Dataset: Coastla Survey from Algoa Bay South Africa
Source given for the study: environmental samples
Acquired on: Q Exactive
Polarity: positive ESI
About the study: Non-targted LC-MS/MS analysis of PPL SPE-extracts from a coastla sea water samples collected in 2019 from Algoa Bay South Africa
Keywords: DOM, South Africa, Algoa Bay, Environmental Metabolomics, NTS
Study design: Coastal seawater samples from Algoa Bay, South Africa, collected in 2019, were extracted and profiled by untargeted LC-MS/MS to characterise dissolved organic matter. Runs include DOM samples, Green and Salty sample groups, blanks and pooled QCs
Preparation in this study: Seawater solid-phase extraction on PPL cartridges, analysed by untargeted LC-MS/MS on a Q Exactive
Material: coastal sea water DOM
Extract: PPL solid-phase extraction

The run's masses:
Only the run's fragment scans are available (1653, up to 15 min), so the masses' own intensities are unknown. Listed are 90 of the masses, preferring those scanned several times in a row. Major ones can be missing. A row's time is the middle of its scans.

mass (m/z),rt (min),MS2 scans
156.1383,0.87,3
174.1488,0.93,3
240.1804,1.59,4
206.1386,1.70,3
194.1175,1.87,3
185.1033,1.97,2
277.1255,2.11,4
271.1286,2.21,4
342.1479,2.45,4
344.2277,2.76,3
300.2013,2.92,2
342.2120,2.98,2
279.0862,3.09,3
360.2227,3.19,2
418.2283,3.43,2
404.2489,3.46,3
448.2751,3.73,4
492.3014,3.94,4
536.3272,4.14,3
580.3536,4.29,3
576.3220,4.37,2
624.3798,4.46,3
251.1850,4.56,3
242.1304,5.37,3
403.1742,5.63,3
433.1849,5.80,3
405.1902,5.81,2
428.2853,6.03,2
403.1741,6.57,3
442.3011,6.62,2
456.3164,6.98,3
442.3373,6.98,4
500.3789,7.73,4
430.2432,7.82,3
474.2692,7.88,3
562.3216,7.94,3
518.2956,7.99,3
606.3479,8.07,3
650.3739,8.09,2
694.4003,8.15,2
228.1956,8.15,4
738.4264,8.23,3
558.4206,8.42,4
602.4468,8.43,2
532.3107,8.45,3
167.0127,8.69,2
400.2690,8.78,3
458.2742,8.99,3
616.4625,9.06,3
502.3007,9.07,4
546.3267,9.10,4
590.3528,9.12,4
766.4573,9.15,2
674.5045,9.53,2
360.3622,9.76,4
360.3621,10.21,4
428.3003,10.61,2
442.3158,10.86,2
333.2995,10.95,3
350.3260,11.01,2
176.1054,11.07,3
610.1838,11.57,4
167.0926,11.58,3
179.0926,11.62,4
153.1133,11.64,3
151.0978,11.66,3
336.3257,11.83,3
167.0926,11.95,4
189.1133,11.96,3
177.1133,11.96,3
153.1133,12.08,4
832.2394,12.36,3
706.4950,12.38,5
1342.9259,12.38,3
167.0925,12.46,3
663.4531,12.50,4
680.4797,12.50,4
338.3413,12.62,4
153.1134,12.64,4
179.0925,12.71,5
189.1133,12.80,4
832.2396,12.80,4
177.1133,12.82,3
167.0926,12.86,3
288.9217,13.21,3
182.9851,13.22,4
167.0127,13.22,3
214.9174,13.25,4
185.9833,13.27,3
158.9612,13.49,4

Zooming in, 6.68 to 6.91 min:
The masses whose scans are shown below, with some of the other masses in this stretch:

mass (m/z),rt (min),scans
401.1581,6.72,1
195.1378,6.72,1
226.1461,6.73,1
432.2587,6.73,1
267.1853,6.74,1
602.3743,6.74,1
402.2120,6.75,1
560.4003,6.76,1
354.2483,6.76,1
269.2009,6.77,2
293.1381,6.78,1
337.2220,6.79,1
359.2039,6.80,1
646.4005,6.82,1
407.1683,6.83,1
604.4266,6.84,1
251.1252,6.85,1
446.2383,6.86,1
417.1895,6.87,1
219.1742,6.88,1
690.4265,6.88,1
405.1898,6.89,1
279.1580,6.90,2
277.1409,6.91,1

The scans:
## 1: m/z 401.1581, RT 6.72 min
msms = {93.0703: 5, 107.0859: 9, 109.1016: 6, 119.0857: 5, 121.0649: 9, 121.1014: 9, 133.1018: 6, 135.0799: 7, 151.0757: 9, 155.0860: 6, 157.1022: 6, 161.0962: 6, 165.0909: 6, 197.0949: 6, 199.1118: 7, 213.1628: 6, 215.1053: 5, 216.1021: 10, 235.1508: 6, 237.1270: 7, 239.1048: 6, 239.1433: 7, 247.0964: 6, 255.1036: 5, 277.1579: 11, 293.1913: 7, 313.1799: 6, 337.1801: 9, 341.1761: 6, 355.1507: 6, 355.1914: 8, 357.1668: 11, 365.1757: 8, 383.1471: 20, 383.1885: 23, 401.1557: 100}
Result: Low-mass fragments fit 155.0860 C12H11+, 151.0757 C9H11O2+, 133.1018 C10H13+, 121.1014 C9H13+, 121.0649 C8H9O+, 119.0857 C9H11+, 109.1016 C8H13+, 107.0859 C8H11+, 93.0703 C7H9+. No formula scored well. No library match.

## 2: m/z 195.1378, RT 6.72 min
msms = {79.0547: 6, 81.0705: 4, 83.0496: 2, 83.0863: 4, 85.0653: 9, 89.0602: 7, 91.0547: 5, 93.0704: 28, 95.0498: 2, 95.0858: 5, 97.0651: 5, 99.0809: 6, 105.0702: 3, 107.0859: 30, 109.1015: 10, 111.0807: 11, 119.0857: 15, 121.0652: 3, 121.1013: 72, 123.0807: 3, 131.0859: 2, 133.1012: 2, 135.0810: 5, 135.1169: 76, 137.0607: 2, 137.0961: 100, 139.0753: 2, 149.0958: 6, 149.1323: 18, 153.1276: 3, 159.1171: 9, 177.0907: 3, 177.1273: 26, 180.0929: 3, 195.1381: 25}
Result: Ion formula C12H19O2+; adduct and structure open.
Fragment ions: 195.1381 = C12H19O2+ (precursor); 177.1273 = C12H17O+ loss of H2O; 159.1171 = C12H15+ loss of 2 H2O; 149.1323 = C11H17+ loss of CH2O2; 149.0958 = C10H13O+ loss of C2H6O; 137.0961 = C9H13O+ loss of C3H6O; 135.1169 = C10H15+ loss of C2H4O2; 135.0810 = C9H11O+ loss of C3H8O; 121.1013 = C9H13+ loss of C3H6O2; 119.0857 = C9H11+ loss of C3H8O2; 111.0807 = C7H11O+ loss of C5H8O; 109.1015 = C8H13+ loss of C4H6O2; 107.0859 = C8H11+ loss of C4H8O2; 99.0809 = C6H11O+ loss of C6H8O; 97.0651 = C6H9O+ loss of C6H10O; 95.0858 = C7H11+ loss of C5H8O2; 93.0704 = C7H9+ loss of C5H10O2; 91.0547 = C7H7+ loss of C5H12O2; 85.0653 = C5H9O+ loss of C7H10O; 79.0547 = C6H7+ loss of C6H12O2

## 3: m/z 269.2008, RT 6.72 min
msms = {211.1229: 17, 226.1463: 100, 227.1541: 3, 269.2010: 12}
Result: Ion C18H25N2+, likely [M+H]+ of C18H24N2; structure open.
Structure candidates for C18H24N2 [M+H]+, most likely first: 4-N-phenyl-1-N,4-N-di(propan-2-yl)benzene-1,4-diamine, CC(C)Nc1ccc(N(c2ccccc2)C(C)C)cc1 0.22; N-propan-2-yl-4-[4-(propan-2-ylamino)phenyl]aniline, CC(C)Nc1ccc(-c2ccc(NC(C)C)cc2)cc1 0.03; other 0.75
Fragment ions: 269.2010 = C18H25N2+ (precursor); 226.1463 = C15H18N2+•; 211.1229 = C14H15N2+ loss of C4H10

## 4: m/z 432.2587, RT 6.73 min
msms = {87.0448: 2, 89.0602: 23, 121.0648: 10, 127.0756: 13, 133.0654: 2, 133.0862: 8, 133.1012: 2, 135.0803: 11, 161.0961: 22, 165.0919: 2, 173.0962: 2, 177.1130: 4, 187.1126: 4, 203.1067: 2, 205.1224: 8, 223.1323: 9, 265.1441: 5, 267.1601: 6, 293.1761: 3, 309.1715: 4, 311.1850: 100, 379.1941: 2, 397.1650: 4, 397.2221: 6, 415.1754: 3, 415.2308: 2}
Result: Ion C21H38NO8+, likely [M+NH4]+ of C21H34O8; structure open.
Fragment ions: 397.2221 = C21H33O7+ loss of H2O + NH3; 311.1850 = C17H27O5+ loss of C4H11NO3; 267.1601 = C15H23O4+ loss of C6H15NO4; 205.1224 = C13H17O2+; 161.0961 = C11H13O+; 135.0803 = C9H11O+; 133.0862 = C6H13O3+; 127.0756 = C7H11O2+; 121.0648 = C8H9O+; 89.0602 = C4H9O2+

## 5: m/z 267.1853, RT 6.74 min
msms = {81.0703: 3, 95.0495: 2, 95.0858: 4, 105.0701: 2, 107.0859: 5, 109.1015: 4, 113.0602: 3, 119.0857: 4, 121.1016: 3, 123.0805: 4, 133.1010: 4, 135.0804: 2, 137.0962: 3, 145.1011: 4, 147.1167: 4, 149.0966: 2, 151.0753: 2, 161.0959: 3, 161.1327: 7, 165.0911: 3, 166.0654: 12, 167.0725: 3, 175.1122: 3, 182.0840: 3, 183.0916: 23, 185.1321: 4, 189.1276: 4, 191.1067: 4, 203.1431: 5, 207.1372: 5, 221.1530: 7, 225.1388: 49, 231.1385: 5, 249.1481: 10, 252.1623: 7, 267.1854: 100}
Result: Ion C18H23N2+, likely [M+H]+ of C18H22N2; structure open.
Structure candidates for C18H22N2 [M+H]+, most likely first: N-[2,6-di(propan-2-yl)phenyl]-1-pyridin-2-ylmethanimine, CC(C)c1cccc(C(C)C)c1N=Cc1ccccn1 0.10; other 0.90
Fragment ions: 267.1854 = C18H23N2+ (precursor); 252.1623 = C17H20N2+•; 225.1388 = C15H17N2+ loss of C3H6; 185.1321 = C14H17+ loss of C4H6N2; 183.0916 = C12H11N2+ loss of C6H12; 166.0654 = C12H8N+ loss of C6H15N; 161.1327 = C12H17+ loss of C6H6N2; 147.1167 = C11H15+ loss of C7H8N2; 145.1011 = C11H13+ loss of C7H10N2; 133.1010 = C10H13+ loss of C8H10N2; 121.1016 = C9H13+ loss of C9H10N2; 119.0857 = C9H11+ loss of C9H12N2; 109.1015 = C8H13+ loss of C10H10N2; 107.0859 = C8H11+ loss of C10H12N2; 105.0701 = C8H9+ loss of C10H14N2; 95.0858 = C7H11+ loss of C11H12N2; 81.0703 = C6H9+ loss of C12H14N2

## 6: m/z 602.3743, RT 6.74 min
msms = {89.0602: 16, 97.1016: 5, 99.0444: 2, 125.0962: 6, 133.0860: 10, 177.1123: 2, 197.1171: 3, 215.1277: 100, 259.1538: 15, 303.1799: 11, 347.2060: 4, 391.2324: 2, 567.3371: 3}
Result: Ion C27H56NO13+, likely [M+NH4]+ of C27H52O13; structure open.
Structure candidates for C27H52O13 [M+NH4]+, most likely first: O=C(O)CCCCCCCC(=O)OCCOCCOCCOCCOCCOCCOCCOCCOCCO (in silico) 0.15; O=C(CCCCCCCC(=O)OCCOCCOCCOCCOCCO)OCCOCCOCCOCCO (in silico) 0.07; other 0.78
Fragment ions: 303.1799 = C15H27O6+; 259.1538 = C13H23O5+; 215.1277 = C11H19O4+; 133.0860 = C6H13O3+; 125.0962 = C8H13O+; 97.1016 = C7H13+; 89.0602 = C4H9O2+

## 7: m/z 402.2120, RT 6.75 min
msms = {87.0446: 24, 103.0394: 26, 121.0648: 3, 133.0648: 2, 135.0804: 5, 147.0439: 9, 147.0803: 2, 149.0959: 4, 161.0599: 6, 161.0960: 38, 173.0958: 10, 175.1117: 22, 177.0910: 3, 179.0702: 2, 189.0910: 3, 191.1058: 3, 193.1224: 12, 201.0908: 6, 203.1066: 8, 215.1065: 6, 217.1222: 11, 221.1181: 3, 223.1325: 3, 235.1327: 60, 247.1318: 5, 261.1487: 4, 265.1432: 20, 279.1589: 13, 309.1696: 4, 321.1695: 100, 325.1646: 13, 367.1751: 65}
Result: Ion C19H32NO8+, likely [M+NH4]+ of C19H28O8; structure open.
Fragment ions: 367.1751 = C19H27O7+ loss of H2O + NH3; 325.1646 = C17H25O6+ loss of C2H7NO2; 321.1695 = C18H25O5+; 279.1589 = C16H23O4+ loss of C3H9NO4; 265.1432 = C15H21O4+ loss of C4H11NO4; 261.1487 = C16H21O3+; 235.1327 = C14H19O3+ loss of C5H13NO5; 217.1222 = C14H17O2+; 215.1065 = C14H15O2+; 203.1066 = C13H15O2+; 201.0908 = C13H13O2+; 193.1224 = C12H17O2+; 175.1117 = C12H15O+; 173.0958 = C12H13O+; 161.0960 = C11H13O+; 161.0599 = C10H9O2+; 147.0439 = C9H7O2+; 135.0804 = C9H11O+; 103.0394 = C4H7O3+; 87.0446 = C4H7O2+

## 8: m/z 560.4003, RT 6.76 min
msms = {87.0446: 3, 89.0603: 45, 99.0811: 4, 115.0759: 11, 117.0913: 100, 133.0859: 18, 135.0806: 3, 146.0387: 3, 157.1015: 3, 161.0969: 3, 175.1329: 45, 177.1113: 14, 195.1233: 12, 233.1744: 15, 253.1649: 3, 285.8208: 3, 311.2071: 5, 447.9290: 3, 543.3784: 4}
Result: Ion C26H58NO11+, likely [M+NH4]+ of C26H54O11; structure open. Class: Organooxygen compounds.
Structure candidates for C26H54O11 [M+NH4]+, most likely first: CC(CO)OCC(C)OCC(C)OCC(C)OCC(C)OCC(C)OCCOCCOCCOCCO (in silico) 0.18; other 0.82
Fragment ions: 311.2071 = C14H31O7+; 233.1744 = C12H25O4+; 195.1233 = C8H19O5+; 175.1329 = C9H19O3+; 133.0859 = C6H13O3+; 117.0913 = C6H13O2+; 115.0759 = C6H11O2+; 89.0603 = C4H9O2+

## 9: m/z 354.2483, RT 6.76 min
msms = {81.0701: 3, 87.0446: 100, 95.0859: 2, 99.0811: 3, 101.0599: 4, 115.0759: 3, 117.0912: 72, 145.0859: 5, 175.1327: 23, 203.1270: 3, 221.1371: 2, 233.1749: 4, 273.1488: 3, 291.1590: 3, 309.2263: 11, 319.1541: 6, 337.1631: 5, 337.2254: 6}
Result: Ion C16H36NO7+, likely [M+NH4]+ of C16H32O7; structure open.
Structure candidates for C16H32O7 [M+NH4]+, most likely first: CC(O)COC(C)COC(C)COC(C)COC(C)COC=O (in silico) 0.08; O=COCCCOCCCOCCCOCCCOCCCO (in silico) 0.06; other 0.86
Fragment ions: 175.1327 = C9H19O3+ loss of C7H17NO4; 145.0859 = C7H13O3+; 117.0912 = C6H13O2+; 87.0446 = C4H7O2+

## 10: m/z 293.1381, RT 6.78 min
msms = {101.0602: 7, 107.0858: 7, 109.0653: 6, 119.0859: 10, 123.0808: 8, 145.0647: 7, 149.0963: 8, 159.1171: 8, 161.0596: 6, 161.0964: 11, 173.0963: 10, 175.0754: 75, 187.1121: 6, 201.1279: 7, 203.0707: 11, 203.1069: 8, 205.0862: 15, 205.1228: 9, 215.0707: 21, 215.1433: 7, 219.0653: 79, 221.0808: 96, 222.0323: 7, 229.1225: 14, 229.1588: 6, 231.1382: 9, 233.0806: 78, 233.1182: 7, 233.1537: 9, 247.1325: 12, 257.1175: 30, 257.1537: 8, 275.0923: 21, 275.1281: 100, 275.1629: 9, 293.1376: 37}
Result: Ion C16H21O5+, likely [M+H]+ of C16H20O5; structure open.
Fragment ions: 293.1376 = C16H21O5+ (precursor); 275.1281 = C16H19O4+ loss of H2O; 257.1175 = C16H17O3+ loss of 2 H2O; 247.1325 = C15H19O3+ loss of CH2O2; 233.1182 = C14H17O3+ loss of C2H4O2; 233.0806 = C13H13O4+ loss of C3H8O; 231.1382 = C15H19O2+ loss of CH2O3; 229.1225 = C15H17O2+ loss of CH2O2 + H2O; 221.0808 = C12H13O4+ loss of C4H8O; 219.0653 = C12H11O4+ loss of C4H10O; 215.1433 = C15H19O+ loss of CH2O4; 215.0707 = C13H11O3+; 205.1228 = C13H17O2+ loss of C3H4O3; 205.0862 = C12H13O3+ loss of C4H8O2; 203.1069 = C13H15O2+ loss of C3H6O3; 203.0707 = C12H11O3+ loss of C4H10O2; 201.1279 = C14H17O+ loss of C2H4O4; 187.1121 = C13H15O+ loss of C3H6O4; 175.0754 = C11H11O2+ loss of C5H10O3; 173.0963 = C12H13O+ loss of C4H8O4; 161.0964 = C11H13O+ loss of C5H8O4; 161.0596 = C10H9O2+ loss of C6H12O3; 159.1171 = C12H15+ loss of C4H6O5; 149.0963 = C10H13O+ loss of C6H8O4; 145.0647 = C10H9O+ loss of C6H12O4; 123.0808 = C8H11O+ loss of C8H10O4; 119.0859 = C9H11+ loss of C7H10O5; 109.0653 = C7H9O+ loss of C9H12O4; 107.0858 = C8H11+ loss of C8H10O5; 101.0602 = C5H9O2+ loss of C11H12O3

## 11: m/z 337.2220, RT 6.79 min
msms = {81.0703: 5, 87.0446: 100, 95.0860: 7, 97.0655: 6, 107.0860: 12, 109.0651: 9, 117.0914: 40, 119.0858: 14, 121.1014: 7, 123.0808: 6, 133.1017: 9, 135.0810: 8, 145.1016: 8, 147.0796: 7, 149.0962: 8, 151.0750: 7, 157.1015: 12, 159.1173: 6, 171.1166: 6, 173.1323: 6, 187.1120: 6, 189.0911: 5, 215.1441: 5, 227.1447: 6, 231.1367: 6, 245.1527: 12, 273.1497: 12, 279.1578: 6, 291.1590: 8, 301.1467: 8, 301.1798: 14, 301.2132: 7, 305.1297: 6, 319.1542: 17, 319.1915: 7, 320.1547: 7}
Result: Appears at about the same time as scan 9, and together they fit one molecule, C16H32O7, as [M+NH4]+ there and [M+H]+ here. So this ion is probably C16H33O7+.
Fragment ions: 173.1323 = C13H17+; 171.1166 = C13H15+; 159.1173 = C12H15+; 157.1015 = C12H13+; 151.0750 = C9H11O2+; 149.0962 = C10H13O+; 145.1016 = C11H13+; 135.0810 = C9H11O+; 133.1017 = C10H13+; 123.0808 = C8H11O+; 121.1014 = C9H13+; 119.0858 = C9H11+; 117.0914 = C6H13O2+; 109.0651 = C7H9O+; 107.0860 = C8H11+; 97.0655 = C6H9O+; 95.0860 = C7H11+; 87.0446 = C4H7O2+; 81.0703 = C6H9+

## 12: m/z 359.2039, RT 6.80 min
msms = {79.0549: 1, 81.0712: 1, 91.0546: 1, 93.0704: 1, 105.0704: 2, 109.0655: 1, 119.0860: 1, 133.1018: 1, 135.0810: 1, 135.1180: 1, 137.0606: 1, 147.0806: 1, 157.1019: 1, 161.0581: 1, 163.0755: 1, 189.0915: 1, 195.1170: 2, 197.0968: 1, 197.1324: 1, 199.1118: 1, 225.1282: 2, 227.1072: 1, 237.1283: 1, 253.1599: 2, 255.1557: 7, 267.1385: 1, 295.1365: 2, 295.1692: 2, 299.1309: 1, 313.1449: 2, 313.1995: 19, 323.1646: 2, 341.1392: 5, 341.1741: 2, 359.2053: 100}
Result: Elutes with scan 9, and together they fit one molecule, C16H32O7, as [M+NH4]+ there and [M+Na]+ here. So this ion is probably C16H32NaO7+.

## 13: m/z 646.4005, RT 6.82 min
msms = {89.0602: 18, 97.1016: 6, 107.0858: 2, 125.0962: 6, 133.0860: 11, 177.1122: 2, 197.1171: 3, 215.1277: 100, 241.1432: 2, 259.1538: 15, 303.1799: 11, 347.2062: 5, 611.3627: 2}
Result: Ion C29H60NO14+, likely [M+NH4]+ of C29H56O14; structure open.
Structure candidates for C29H56O14 [M+NH4]+, most likely first: O=C(O)CCCCCCCC(=O)OCCOCCOCCOCCOCCOCCOCCOCCOCCOCCO (in silico) 0.16; other 0.84
Fragment ions: 347.2062 = C17H31O7+; 303.1799 = C15H27O6+; 259.1538 = C13H23O5+; 215.1277 = C11H19O4+; 133.0860 = C6H13O3+; 125.0962 = C8H13O+; 97.1016 = C7H13+; 89.0602 = C4H9O2+

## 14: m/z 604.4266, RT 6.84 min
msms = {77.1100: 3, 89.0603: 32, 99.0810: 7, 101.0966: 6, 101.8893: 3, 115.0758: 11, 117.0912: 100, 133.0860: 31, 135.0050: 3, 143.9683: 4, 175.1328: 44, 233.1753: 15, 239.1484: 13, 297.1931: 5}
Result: Best ion formula, uncertain: C28H62NO12+. The call may need more than this one scan.
Fragment ions: 233.1753 = C12H25O4+; 175.1328 = C9H19O3+; 133.0860 = C6H13O3+; 117.0912 = C6H13O2+; 115.0758 = C6H11O2+; 101.0966 = C6H13O+; 99.0810 = C6H11O+; 89.0603 = C4H9O2+

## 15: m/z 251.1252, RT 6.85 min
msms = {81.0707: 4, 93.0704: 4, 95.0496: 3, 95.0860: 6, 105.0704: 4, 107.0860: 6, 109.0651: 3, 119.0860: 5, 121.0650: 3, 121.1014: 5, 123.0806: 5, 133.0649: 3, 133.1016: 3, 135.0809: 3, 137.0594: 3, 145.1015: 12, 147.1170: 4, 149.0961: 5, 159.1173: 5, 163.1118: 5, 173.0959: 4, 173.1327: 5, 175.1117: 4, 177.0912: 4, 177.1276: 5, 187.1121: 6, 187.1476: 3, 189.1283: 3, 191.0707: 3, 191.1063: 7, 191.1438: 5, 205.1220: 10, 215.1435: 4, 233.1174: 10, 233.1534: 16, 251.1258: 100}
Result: Ion C12H20NaO4+, likely [M+Na]+ of C12H20O4; structure open.
Fragment ions: 251.1258 = C12H20NaO4+ (precursor); 191.1063 = C12H15O2+; 177.1276 = C12H17O+; 177.0912 = C11H13O2+; 175.1117 = C12H15O+; 173.0959 = C12H13O+; 163.1118 = C11H15O+; 159.1173 = C12H15+; 149.0961 = C10H13O+; 147.1170 = C11H15+; 145.1015 = C11H13+; 137.0594 = C8H9O2+; 135.0809 = C9H11O+; 133.1016 = C10H13+; 133.0649 = C9H9O+; 123.0806 = C8H11O+ loss of C4H9NaO3; 121.1014 = C9H13+ loss of C3H7NaO4; 121.0650 = C8H9O+; 119.0860 = C9H11+; 109.0651 = C7H9O+ loss of C5H11NaO3; 107.0860 = C8H11+ loss of C4H9NaO4; 105.0704 = C8H9+; 95.0860 = C7H11+ loss of C5H9NaO4; 95.0496 = C6H7O+ loss of C6H13NaO3; 93.0704 = C7H9+ loss of C5H11NaO4; 81.0707 = C6H9+ loss of C6H11NaO4

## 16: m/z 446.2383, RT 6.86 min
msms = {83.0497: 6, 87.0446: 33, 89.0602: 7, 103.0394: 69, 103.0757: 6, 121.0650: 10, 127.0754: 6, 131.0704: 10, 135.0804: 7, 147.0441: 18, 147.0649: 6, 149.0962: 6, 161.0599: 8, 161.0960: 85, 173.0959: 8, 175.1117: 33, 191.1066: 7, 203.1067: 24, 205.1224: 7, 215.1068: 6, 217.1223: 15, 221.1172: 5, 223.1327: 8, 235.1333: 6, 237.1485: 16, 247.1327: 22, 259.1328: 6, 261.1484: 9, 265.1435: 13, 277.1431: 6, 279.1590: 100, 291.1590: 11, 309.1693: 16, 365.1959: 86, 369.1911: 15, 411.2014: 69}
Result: Ion C21H36NO9+, likely [M+NH4]+ of C21H32O9; structure open.
Fragment ions: 411.2014 = C21H31O8+ loss of H2O + NH3; 369.1911 = C19H29O7+ loss of C2H7NO2; 365.1959 = C20H29O6+; 309.1693 = C17H25O5+ loss of C4H11NO4; 279.1590 = C16H23O4+ loss of C5H13NO5; 265.1435 = C15H21O4+ loss of C6H15NO5; 237.1485 = C14H21O3+; 235.1333 = C14H19O3+; 223.1327 = C13H19O3+; 221.1172 = C13H17O3+; 217.1223 = C14H17O2+; 215.1068 = C14H15O2+; 205.1224 = C13H17O2+; 203.1067 = C13H15O2+; 191.1066 = C12H15O2+; 175.1117 = C12H15O+; 173.0959 = C12H13O+; 161.0960 = C11H13O+; 161.0599 = C10H9O2+; 149.0962 = C10H13O+; 147.0649 = C6H11O4+; 147.0441 = C9H7O2+; 135.0804 = C9H11O+; 131.0704 = C6H11O3+; 127.0754 = C7H11O2+; 121.0650 = C8H9O+; 103.0757 = C5H11O2+; 103.0394 = C4H7O3+; 89.0602 = C4H9O2+; 87.0446 = C4H7O2+; 83.0497 = C5H7O+

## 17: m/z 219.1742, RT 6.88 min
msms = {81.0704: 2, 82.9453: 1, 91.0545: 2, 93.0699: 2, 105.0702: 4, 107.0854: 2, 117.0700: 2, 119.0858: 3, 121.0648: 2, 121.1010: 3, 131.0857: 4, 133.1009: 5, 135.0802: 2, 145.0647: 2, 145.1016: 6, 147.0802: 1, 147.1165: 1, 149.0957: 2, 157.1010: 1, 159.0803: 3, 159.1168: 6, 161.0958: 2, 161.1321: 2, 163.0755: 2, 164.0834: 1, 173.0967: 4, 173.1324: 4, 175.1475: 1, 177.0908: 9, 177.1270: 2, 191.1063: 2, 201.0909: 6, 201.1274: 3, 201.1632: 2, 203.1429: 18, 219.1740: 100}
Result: Ion formula C15H23O+; adduct and structure open.
Fragment ions: 219.1740 = C15H23O+ (precursor); 203.1429 = C14H19O+ loss of CH4; 177.1270 = C12H17O+ loss of C3H6; 175.1475 = C13H19+ loss of C2H4O; 173.1324 = C13H17+ loss of C2H6O; 161.1321 = C12H17+ loss of C3H6O; 161.0958 = C11H13O+ loss of C4H10; 159.1168 = C12H15+ loss of C3H8O; 157.1010 = C12H13+; 149.0957 = C10H13O+ loss of C5H10; 147.1165 = C11H15+ loss of C4H8O; 147.0802 = C10H11O+ loss of C5H12; 145.1016 = C11H13+ loss of C4H10O; 135.0802 = C9H11O+ loss of C6H12; 133.1009 = C10H13+ loss of C5H10O; 131.0857 = C10H11+ loss of C5H12O; 121.1010 = C9H13+ loss of C6H10O; 121.0648 = C8H9O+ loss of C7H14; 119.0858 = C9H11+ loss of C6H12O; 117.0700 = C9H9+ loss of C6H14O; 107.0854 = C8H11+ loss of C7H12O; 105.0702 = C8H9+ loss of C7H14O; 93.0699 = C7H9+ loss of C8H14O; 91.0545 = C7H7+ loss of C8H16O; 81.0704 = C6H9+ loss of C9H14O

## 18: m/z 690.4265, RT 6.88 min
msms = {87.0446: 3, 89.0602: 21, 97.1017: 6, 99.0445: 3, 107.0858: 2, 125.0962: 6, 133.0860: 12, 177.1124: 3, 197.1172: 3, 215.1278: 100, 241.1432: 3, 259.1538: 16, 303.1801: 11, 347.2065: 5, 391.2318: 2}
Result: Ion C31H64NO15+, likely [M+NH4]+ of C31H60O15; structure open.
Structure candidates for C31H60O15 [M+NH4]+, most likely first: O=C(O)CCCCCCCC(=O)OCCOCCOCCOCCOCCOCCOCCOCCOCCOCCOCCO (in silico) 0.20; other 0.80
Fragment ions: 347.2065 = C17H31O7+; 303.1801 = C15H27O6+; 259.1538 = C13H23O5+; 215.1278 = C11H19O4+; 133.0860 = C6H13O3+; 125.0962 = C8H13O+; 97.1017 = C7H13+; 89.0602 = C4H9O2+

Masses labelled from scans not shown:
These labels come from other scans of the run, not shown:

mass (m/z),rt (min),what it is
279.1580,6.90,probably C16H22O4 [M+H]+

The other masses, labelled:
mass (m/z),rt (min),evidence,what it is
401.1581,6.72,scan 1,unknown
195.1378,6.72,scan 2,C12H19O2+
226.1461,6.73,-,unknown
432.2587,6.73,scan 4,probably C21H34O8 [M+NH4]+
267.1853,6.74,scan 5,probably C18H22N2 [M+H]+
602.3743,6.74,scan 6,"probably C27H52O13 [M+NH4]+, in a PEG-type series, so probably a contaminant"
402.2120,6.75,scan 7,"probably C19H28O8 [M+NH4]+, in a PEG-type series, so probably a contaminant"
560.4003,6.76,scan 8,"probably C26H54O11 [M+NH4]+, in a PEG-type series, so probably a contaminant"
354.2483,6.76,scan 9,probably C16H32O7 [M+NH4]+
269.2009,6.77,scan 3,probably C18H24N2 [M+H]+
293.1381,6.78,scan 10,probably C16H20O5 [M+H]+
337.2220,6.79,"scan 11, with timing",probably [M+H]+ of the molecule that gives 354.2483 (C16H32O7)
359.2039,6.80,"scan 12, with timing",probably [M+Na]+ of the molecule that gives 354.2483 (C16H32O7)
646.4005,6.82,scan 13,"probably C29H56O14 [M+NH4]+, in a PEG-type series, so probably a contaminant"
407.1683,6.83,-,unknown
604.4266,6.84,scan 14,"tentatively C28H62NO12+, in a PEG-type series, so probably a contaminant"
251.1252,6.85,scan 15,probably C12H20O4 [M+Na]+
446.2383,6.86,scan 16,"probably C21H32O9 [M+NH4]+, in a PEG-type series, so probably a contaminant"
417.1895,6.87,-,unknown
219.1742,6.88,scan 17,C15H23O+
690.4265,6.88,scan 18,"probably C31H60O15 [M+NH4]+, in a PEG-type series, so probably a contaminant"
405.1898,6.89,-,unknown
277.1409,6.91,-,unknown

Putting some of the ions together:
- At 6.76 min, 3 masses probably come from one molecule, C16H32O7: 354.2483 [M+NH4]+, 337.2220 [M+H]+ and 359.2039 [M+Na]+.